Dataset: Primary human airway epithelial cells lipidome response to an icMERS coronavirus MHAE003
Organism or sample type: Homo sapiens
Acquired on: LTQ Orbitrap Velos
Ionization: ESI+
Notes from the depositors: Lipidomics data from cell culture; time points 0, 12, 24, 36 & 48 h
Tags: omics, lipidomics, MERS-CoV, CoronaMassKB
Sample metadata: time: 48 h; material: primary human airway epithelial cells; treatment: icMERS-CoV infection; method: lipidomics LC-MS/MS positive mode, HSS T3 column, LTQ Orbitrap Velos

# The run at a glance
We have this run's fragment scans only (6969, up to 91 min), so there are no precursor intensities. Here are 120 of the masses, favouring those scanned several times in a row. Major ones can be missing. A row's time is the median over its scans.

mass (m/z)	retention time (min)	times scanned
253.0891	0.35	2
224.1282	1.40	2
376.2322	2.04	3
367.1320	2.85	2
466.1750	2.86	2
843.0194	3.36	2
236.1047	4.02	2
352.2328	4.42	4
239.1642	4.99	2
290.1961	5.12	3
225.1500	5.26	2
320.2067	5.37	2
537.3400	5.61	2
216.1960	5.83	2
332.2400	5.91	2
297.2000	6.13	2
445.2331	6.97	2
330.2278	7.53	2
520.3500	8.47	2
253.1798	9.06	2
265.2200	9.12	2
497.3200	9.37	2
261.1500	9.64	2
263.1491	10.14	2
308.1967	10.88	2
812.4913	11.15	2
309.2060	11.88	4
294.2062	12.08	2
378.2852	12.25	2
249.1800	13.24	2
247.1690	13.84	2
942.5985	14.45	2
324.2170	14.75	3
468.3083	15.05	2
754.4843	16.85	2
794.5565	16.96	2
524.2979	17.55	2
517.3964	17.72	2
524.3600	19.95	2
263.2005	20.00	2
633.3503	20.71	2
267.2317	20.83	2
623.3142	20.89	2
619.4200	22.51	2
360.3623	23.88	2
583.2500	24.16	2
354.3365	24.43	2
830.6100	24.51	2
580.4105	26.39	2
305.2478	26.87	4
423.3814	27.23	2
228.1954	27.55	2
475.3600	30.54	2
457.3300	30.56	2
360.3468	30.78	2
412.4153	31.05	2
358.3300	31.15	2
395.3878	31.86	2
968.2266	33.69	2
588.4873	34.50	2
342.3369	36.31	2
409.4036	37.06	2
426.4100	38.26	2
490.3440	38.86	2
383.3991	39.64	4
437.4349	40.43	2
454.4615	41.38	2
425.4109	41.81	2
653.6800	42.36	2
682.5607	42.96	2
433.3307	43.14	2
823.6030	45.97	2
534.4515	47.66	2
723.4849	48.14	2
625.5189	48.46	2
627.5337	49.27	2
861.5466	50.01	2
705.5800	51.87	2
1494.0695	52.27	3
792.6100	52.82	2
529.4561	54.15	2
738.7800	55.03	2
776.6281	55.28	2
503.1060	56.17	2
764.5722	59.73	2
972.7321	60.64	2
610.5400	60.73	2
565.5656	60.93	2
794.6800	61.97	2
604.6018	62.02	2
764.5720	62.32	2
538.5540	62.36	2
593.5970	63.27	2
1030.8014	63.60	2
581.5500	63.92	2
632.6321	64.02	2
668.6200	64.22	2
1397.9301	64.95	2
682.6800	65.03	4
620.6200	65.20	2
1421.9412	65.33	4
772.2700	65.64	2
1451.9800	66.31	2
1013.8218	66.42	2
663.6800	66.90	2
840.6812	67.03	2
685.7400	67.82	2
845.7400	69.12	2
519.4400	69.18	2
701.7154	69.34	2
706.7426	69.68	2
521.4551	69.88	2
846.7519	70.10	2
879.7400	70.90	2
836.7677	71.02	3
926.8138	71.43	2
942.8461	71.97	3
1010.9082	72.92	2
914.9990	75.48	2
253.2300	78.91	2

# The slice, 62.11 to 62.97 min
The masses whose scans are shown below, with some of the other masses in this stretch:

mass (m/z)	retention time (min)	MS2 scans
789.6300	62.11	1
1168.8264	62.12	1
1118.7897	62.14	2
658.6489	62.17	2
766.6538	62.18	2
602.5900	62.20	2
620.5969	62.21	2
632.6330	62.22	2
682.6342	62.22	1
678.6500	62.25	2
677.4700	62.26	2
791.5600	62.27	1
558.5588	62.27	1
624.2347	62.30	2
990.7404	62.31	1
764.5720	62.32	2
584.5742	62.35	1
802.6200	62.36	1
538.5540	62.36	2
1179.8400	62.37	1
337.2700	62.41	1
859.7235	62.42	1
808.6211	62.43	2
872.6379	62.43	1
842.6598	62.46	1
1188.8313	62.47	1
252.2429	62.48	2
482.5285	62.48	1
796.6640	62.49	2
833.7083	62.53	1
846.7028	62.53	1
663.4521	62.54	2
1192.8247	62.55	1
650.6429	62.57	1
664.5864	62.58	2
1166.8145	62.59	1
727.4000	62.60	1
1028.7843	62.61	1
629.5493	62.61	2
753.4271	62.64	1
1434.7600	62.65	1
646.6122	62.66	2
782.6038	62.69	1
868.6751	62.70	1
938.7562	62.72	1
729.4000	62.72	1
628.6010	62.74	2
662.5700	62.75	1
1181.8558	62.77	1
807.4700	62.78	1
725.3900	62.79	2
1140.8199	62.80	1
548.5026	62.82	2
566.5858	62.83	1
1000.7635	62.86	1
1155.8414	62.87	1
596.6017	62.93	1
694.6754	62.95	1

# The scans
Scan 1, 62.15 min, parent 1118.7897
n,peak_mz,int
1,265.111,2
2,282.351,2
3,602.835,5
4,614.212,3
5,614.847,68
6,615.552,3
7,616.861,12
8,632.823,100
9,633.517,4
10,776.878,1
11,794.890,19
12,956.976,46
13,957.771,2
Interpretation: Ion formula C60H112NO17+; adduct and structure open. A better scan would help confirm this. Some main peaks are unassigned, so the spectrum may be mixed.

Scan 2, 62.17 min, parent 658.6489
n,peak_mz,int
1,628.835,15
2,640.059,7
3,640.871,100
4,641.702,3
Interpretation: Ion formula C44H84NO2+; adduct and structure open. A better scan would help confirm this. Some main peaks are unassigned, so the spectrum may be mixed.

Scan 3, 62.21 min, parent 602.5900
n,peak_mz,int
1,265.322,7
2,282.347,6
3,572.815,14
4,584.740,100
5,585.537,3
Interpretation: Likely inorganic or metal-containing ion.

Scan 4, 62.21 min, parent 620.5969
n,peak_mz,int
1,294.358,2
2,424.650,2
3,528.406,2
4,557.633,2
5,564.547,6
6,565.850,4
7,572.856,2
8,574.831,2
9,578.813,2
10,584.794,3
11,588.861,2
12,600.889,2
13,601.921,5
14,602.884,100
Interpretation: Likely inorganic or metal-containing ion.

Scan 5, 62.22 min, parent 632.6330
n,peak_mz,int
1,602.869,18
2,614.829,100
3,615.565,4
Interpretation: Ion formula C42H82NO2+; adduct and structure open. A better scan would help confirm this. Some main peaks are unassigned, so the spectrum may be mixed.

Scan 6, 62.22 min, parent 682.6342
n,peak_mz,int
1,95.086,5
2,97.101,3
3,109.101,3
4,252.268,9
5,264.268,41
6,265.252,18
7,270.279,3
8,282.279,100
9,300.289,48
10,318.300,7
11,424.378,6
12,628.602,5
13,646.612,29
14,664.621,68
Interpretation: Mass differences fit 2 H2O to 646.612. Tentatively the lipid Cer 42:1;O4 (C42H83NO5, [M+H]+).

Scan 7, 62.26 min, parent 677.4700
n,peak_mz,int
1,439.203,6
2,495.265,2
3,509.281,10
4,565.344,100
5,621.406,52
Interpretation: Mass differences fit C4H8 to 621.406. Tentative composition C43H66O4P+.

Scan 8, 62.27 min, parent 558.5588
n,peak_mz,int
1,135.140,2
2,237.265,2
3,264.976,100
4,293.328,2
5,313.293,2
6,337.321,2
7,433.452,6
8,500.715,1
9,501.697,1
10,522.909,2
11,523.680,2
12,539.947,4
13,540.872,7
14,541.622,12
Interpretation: Likely inorganic or metal-containing ion.

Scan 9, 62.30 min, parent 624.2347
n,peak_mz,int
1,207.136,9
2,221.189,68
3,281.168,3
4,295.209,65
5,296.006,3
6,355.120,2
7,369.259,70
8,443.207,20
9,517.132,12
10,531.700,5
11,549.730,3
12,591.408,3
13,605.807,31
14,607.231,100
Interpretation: Likely siloxane background ion. A better scan would help confirm this.

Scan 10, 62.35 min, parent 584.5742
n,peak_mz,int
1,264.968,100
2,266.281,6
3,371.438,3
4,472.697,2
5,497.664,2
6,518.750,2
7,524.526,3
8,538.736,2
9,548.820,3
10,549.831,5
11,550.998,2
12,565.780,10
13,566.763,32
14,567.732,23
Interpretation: Likely inorganic or metal-containing ion.

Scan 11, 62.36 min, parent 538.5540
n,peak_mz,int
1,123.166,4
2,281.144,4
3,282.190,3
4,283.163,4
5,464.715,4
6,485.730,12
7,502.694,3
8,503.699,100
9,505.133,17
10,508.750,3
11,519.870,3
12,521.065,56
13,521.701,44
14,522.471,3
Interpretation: Likely inorganic or metal-containing ion.

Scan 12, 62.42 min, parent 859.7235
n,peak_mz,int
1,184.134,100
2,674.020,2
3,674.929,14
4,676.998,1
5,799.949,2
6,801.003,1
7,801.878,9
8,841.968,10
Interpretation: Tentative composition C49H100N2O7P+. A better scan would help confirm this.

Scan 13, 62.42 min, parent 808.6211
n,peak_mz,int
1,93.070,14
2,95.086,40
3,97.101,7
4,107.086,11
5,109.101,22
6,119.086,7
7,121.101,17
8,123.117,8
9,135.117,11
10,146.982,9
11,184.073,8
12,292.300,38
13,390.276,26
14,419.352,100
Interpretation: Tentative composition C47H87NO7P+. Class: Glycerophospholipids.

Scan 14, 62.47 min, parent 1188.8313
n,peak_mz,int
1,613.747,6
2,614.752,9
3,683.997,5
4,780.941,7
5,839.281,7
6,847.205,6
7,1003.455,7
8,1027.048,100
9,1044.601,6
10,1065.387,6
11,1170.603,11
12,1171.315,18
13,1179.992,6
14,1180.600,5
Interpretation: Tentative composition C61H110N11O12+.

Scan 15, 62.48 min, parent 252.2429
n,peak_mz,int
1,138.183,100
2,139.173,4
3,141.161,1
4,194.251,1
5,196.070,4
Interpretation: Ion formula C15H30N3+; adduct and structure open. A better scan would help confirm this. Some main peaks are unassigned, so the spectrum may be mixed.

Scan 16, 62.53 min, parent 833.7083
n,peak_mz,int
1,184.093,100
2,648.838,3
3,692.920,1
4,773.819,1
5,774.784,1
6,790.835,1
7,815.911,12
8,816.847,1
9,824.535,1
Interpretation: Tentative composition C47H98N2O7P+. A better scan would help confirm this.

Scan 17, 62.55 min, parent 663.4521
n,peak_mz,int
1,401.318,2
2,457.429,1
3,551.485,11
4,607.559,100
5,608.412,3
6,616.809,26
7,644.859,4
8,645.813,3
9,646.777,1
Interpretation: Ion formula C42H64O4P+; adduct and structure open. A better scan would help confirm this. Some main peaks are unassigned, so the spectrum may be mixed.

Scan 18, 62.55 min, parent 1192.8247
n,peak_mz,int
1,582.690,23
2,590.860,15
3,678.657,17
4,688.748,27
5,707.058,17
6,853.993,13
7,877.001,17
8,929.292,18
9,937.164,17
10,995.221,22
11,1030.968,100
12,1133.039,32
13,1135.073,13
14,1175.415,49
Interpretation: Tentative composition C60H110N11O13+.

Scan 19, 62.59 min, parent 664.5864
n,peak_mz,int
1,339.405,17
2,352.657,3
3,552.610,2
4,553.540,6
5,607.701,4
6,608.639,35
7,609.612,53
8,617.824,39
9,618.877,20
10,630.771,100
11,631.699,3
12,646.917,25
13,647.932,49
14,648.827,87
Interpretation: Tentative composition C41H78NO5+. A better scan would help confirm this. Some main peaks are unassigned, so the spectrum may be mixed.

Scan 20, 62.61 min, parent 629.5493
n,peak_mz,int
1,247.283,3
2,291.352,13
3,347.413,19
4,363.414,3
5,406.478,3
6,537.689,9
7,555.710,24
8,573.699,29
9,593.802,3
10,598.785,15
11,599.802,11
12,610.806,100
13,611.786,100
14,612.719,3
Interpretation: Likely inorganic or metal-containing ion.

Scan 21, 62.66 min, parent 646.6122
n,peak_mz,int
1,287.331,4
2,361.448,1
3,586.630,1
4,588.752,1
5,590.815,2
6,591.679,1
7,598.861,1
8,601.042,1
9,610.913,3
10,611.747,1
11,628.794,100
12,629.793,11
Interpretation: Ion formula C42H80NO3+; adduct and structure open. A better scan would help confirm this. Some main peaks are unassigned, so the spectrum may be mixed.

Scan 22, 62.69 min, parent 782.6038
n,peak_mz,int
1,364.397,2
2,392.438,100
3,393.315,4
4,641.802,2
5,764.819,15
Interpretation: Likely the lipid PE 40:2 (C45H86NO8P, [M+H-H2O]+).

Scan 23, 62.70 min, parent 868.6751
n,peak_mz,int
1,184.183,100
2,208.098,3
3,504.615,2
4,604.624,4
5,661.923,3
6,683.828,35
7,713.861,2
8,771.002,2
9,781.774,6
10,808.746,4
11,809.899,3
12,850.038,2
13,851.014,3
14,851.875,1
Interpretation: Tentative composition C50H95NO8P+. A better scan would help confirm this.

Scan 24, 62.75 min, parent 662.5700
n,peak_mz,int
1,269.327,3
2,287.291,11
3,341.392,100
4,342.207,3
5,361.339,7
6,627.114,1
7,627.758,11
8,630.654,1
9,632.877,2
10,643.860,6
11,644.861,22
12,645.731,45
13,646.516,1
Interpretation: Ion formula C41H76NO5+; adduct and structure open. A better scan would help confirm this.

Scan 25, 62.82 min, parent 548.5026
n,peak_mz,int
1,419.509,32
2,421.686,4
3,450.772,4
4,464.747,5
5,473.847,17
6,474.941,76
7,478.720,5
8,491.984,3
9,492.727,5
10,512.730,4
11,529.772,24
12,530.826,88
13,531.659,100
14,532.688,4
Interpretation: Likely inorganic or metal-containing ion.

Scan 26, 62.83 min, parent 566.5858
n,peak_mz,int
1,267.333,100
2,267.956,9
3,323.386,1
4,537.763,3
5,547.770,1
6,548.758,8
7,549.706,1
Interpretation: Tentative composition C37H76NO2+. Some main peaks are unassigned, so the spectrum may be mixed.

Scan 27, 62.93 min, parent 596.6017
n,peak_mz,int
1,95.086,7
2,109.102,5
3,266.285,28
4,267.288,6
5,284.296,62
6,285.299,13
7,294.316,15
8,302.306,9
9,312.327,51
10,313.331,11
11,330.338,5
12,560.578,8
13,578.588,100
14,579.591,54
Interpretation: By mass alone: 109.102 C8H13+, 95.086 C7H11+. No formula scored well. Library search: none.

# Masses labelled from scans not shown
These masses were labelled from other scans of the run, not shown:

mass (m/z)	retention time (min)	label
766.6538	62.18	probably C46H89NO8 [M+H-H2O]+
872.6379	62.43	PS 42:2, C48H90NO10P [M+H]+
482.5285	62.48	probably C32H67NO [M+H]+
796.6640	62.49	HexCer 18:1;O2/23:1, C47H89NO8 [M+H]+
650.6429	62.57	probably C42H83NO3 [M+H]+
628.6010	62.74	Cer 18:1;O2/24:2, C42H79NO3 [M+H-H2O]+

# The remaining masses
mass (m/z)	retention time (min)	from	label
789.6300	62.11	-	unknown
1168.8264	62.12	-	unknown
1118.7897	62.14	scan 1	probably C60H112NO17+ (the spectrum may be mixed)
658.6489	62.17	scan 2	probably C44H84NO2+ (the spectrum may be mixed)
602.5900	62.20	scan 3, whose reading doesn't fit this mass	unknown
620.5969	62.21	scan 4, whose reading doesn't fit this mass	unknown
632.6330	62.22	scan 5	probably C42H82NO2+ (the spectrum may be mixed)
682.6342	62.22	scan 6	tentatively Cer 42:1;O4, C42H83NO5 [M+H]+
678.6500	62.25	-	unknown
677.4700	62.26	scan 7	tentatively C43H66O4P+
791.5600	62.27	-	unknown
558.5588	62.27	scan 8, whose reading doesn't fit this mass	unknown
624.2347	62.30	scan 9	probably a siloxane background ion
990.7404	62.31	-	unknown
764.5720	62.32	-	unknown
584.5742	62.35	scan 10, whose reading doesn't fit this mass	unknown
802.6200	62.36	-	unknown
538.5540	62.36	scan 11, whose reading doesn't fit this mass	unknown
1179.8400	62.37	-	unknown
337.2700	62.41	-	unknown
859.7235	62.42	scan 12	tentatively C49H100N2O7P+
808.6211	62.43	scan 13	tentatively C47H87NO7P+
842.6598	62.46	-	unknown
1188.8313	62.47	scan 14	tentatively C61H110N11O12+
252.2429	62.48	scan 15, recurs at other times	probably C15H30N3+ (the spectrum may be mixed) (perhaps background, or a peak's tail)
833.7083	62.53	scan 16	tentatively C47H98N2O7P+
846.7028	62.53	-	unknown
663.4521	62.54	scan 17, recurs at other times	probably C42H64O4P+ (the spectrum may be mixed) (perhaps background, or a peak's tail)
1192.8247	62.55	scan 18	tentatively C60H110N11O13+
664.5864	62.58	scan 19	tentatively C41H78NO5+ (the spectrum may be mixed)
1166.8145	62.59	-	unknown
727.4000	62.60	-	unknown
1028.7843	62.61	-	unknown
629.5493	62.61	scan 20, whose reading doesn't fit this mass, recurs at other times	unknown (perhaps background, or a peak's tail)
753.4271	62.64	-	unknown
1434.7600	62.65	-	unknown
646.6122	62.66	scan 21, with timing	probably [M+H]+ of the molecule that gives 628.6010 (Cer 18:1;O2/24:2)
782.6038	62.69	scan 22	likely PE 40:2, C45H86NO8P [M+H-H2O]+
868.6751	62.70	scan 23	tentatively C50H95NO8P+
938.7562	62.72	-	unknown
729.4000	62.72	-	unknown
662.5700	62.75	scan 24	probably C41H76NO5+
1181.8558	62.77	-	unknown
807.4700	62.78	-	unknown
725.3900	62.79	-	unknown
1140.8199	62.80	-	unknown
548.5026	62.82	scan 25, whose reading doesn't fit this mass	unknown
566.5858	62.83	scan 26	tentatively C37H76NO2+ (the spectrum may be mixed)
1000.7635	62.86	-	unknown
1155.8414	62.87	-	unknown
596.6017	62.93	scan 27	unknown
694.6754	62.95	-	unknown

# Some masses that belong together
- At 62.74 min, 2 masses probably come from one molecule, Cer 18:1;O2/24:2 (C42H79NO3): 628.6010 [M+H-H2O]+ and 646.6122 [M+H]+.